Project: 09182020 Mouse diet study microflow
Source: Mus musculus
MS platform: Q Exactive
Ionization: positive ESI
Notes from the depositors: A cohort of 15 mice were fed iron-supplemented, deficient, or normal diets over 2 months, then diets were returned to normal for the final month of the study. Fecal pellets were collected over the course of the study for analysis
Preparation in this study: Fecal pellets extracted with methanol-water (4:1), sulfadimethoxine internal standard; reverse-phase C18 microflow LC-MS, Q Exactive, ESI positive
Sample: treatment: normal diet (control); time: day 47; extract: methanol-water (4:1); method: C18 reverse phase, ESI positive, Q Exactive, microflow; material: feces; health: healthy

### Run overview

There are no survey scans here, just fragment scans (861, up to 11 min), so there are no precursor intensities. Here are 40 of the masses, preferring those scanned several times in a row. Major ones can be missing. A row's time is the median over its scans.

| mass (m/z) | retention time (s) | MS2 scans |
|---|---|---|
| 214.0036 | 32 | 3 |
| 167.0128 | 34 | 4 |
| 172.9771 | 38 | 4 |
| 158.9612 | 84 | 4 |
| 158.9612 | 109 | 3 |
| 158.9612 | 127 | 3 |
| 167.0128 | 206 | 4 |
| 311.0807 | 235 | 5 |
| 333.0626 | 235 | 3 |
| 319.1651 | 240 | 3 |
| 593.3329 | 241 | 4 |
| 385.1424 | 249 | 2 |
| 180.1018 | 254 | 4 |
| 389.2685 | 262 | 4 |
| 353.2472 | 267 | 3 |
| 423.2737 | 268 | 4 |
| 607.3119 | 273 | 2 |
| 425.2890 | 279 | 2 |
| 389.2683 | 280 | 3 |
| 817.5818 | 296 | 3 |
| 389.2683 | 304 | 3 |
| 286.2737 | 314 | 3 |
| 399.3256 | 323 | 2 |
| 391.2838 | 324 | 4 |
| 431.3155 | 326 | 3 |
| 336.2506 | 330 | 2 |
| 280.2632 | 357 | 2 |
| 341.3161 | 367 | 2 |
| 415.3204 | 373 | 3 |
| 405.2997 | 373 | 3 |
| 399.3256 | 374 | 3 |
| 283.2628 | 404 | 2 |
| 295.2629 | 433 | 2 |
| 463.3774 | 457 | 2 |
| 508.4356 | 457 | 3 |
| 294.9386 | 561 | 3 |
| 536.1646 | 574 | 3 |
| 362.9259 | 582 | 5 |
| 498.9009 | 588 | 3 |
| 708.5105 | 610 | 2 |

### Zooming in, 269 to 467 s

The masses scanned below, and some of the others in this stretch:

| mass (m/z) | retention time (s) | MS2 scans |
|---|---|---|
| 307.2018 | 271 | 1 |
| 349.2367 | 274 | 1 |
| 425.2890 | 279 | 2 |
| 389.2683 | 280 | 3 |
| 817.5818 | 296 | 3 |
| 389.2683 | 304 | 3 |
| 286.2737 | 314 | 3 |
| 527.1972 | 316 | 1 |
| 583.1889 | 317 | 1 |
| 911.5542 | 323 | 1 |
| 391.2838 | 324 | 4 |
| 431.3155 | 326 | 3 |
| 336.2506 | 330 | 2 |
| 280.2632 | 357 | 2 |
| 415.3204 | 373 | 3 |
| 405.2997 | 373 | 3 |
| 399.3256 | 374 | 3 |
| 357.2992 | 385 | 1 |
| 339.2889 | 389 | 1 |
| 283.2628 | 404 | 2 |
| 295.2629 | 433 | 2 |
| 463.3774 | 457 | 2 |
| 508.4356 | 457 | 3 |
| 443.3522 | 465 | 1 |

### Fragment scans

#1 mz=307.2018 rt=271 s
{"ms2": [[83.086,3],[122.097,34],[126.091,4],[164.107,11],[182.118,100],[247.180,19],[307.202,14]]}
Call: Tentative composition C17H27N2O3+. (p = 0.51).
Fragment ions:
122.097 C8H12N+ (C9H15NO3 lost)
126.091 C7H12NO+ (C10H15NO2 lost)
164.107 C10H14NO+ (C7H13NO2 lost)
182.118 C10H16NO2+ (C7H11NO lost)
247.180 C15H23N2O+ (C2H4O2 lost)
307.202 precursor

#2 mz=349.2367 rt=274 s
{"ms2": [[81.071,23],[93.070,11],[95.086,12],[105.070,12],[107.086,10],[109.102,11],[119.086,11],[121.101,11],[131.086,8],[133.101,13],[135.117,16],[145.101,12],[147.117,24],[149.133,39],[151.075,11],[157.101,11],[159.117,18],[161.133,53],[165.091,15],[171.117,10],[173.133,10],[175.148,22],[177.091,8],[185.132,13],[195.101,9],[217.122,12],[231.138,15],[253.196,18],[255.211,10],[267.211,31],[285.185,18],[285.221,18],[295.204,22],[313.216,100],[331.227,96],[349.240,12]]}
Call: Ion formula C21H33O4+; adduct and structure open. (p = 1.00).
Fragment ions:
81.071 C6H9+
93.070 C7H9+
95.086 C7H11+
105.070 C8H9+
107.086 C8H11+
109.102 C8H13+
119.086 C9H11+
131.086 C10H11+
133.101 C10H13+
135.117 C10H15+
145.101 C11H13+
147.117 C11H15+
149.133 C11H17+
151.075 C9H11O2+ (C12H22O2 lost)
157.101 C12H13+ (C9H20O4 lost)
159.117 C12H15+ (C9H18O4 lost)
161.133 C12H17+ (C9H16O4 lost)
165.091 C10H13O2+ (C11H20O2 lost)
171.117 C13H15+ (C8H18O4 lost)
173.133 C13H17+ (C8H16O4 lost)
175.148 C13H19+ (C8H14O4 lost)
177.091 C11H13O2+ (C10H20O2 lost)
185.132 C14H17+ (C7H16O4 lost)
195.101 C11H15O3+ (C10H18O lost)
217.122 C14H17O2+ (C7H16O2 lost)
231.138 C15H19O2+ (C6H14O2 lost)
253.196 C19H25+
255.211 C19H27+ (C2H6O4 lost)
267.211 C20H27+
285.185 C19H25O2+
285.221 C20H29O+ (CH2O2 + H2O lost)
331.227 C21H31O3+ (H2O lost)
349.240 precursor

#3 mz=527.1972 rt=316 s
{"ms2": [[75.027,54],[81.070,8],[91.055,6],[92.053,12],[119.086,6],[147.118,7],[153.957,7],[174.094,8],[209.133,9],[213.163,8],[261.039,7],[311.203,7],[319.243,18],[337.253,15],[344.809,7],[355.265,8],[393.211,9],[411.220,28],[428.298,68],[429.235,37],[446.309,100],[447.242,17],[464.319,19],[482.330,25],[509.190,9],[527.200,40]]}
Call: Neutral losses: SO3 to 447.242. Fragments with one fitting formula: 119.086 C9H11+, 91.055 C7H7+, 81.070 C6H9+.

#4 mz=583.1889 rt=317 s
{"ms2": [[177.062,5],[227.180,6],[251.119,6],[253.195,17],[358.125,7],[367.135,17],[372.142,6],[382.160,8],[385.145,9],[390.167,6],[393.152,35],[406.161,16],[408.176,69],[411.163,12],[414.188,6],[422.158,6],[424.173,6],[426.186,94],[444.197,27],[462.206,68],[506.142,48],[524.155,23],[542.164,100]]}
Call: Tentative formulas, best first: C33H31N2O6S+ 0.28.

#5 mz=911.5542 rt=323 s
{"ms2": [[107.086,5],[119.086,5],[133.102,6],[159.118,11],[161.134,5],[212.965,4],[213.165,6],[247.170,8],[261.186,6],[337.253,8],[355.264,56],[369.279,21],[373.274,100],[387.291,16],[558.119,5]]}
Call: Fragments with one fitting formula: 159.118 C12H15+, 133.102 C10H13+.

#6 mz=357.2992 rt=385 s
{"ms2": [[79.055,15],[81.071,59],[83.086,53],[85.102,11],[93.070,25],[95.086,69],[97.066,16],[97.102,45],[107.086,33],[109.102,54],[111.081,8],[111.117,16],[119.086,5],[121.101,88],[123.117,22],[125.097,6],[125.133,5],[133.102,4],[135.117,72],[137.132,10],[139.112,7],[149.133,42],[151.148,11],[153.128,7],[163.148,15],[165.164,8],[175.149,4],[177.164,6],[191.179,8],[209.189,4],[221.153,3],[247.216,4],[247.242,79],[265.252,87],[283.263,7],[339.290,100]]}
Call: Lipid MG 18:1 (C21H40O4, [M+H]+), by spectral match. Double-bond position and branching are not determined.
Fragment ions:
81.071 C6H9+
83.086 C6H11+
85.102 C6H13+
93.070 C7H9+
95.086 C7H11+
97.066 C6H9O+
97.102 C7H13+
107.086 C8H11+
109.102 C8H13+
111.081 C7H11O+
111.117 C8H15+
123.117 C9H15+
125.097 C8H13O+
135.117 C10H15+
137.132 C10H17+
139.112 C9H15O+
149.133 C11H17+
151.148 C11H19+
153.128 C10H17O+
163.148 C12H19+
165.164 C12H21+ (C9H20O4 lost)
177.164 C13H21+
191.179 C14H23+
247.242 C18H31+
265.252 C18H33O+ (C3H8O3 lost)
339.290 C21H39O3+ (H2O lost)

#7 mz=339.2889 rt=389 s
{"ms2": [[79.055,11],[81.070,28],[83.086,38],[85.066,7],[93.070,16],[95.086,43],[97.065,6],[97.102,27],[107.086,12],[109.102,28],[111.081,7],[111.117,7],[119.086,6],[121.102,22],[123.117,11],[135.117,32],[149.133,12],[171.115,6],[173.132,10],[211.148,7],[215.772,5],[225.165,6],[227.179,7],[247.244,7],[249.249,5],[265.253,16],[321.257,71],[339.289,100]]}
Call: Appears at about the same time as scan 6, and together they fit one molecule, C21H40O4, as [M+H]+ there and [M+H-H2O]+ here. The ion is then C21H39O3+.
Fragment ions:
79.055 C6H7+
81.070 C6H9+
83.086 C6H11+
85.066 C5H9O+
93.070 C7H9+
95.086 C7H11+
97.065 C6H9O+
97.102 C7H13+
107.086 C8H11+
109.102 C8H13+
111.081 C7H11O+
111.117 C8H15+
119.086 C9H11+
123.117 C9H15+
135.117 C10H15+
149.133 C11H17+ (C10H22O3 lost)
265.253 C18H33O+ (C3H6O2 lost)
339.289 precursor

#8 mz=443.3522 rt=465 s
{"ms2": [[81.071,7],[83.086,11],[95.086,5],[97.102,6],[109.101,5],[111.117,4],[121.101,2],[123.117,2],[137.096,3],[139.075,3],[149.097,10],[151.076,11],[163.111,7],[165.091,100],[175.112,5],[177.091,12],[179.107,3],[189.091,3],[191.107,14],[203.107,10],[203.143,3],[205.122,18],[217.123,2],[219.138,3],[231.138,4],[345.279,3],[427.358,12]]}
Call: Ion C29H47O3+, likely [M+H]+ of C29H46O3; structure open. (p = 0.73).
Fragment ions:
81.071 C6H9+
83.086 C6H11+
95.086 C7H11+
97.102 C7H13+
109.101 C8H13+
111.117 C8H15+
149.097 C10H13O+
151.076 C9H11O2+
163.111 C11H15O+
165.091 C10H13O2+
175.112 C12H15O+
177.091 C11H13O2+
191.107 C12H15O2+
203.107 C13H15O2+
205.122 C13H17O2+

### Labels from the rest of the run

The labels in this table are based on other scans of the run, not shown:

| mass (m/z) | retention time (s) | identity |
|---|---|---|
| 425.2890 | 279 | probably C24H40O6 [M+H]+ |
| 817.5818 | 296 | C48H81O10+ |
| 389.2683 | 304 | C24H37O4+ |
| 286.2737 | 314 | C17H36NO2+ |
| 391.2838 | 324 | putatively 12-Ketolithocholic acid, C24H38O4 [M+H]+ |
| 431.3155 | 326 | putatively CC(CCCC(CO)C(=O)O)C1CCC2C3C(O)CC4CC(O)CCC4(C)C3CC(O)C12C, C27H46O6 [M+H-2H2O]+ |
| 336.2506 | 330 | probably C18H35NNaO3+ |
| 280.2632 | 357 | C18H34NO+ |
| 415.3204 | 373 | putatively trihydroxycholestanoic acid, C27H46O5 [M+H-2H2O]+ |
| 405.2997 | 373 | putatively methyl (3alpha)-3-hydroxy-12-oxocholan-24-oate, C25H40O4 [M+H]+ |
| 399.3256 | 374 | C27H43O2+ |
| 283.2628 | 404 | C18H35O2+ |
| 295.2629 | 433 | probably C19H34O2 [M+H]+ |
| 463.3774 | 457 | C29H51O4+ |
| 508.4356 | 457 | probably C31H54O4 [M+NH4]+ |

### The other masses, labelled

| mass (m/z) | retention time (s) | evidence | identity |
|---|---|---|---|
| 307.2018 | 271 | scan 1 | tentatively C17H27N2O3+ |
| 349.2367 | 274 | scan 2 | C21H33O4+ |
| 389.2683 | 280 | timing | probably [M+H-2H2O]+ of the molecule that gives 425.2890 (C24H40O6) |
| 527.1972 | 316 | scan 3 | not assigned |
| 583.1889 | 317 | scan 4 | not assigned |
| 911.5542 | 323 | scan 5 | not assigned |
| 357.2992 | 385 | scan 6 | putatively MG 18:1, C21H40O4 [M+H]+ |
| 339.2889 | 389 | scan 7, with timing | probably [M+H-H2O]+ of the molecule that gives 357.2992 (putatively MG 18:1) |
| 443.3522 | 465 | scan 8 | probably C29H46O3 [M+H]+ |

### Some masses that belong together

- At 279 s, 2 masses probably come from one molecule, C24H40O6: 425.2890 [M+H]+ and 389.2683 [M+H-2H2O]+.
- At 385 s, 2 masses probably come from one molecule, putatively MG 18:1 (C21H40O4): 357.2992 [M+H]+ and 339.2889 [M+H-H2O]+.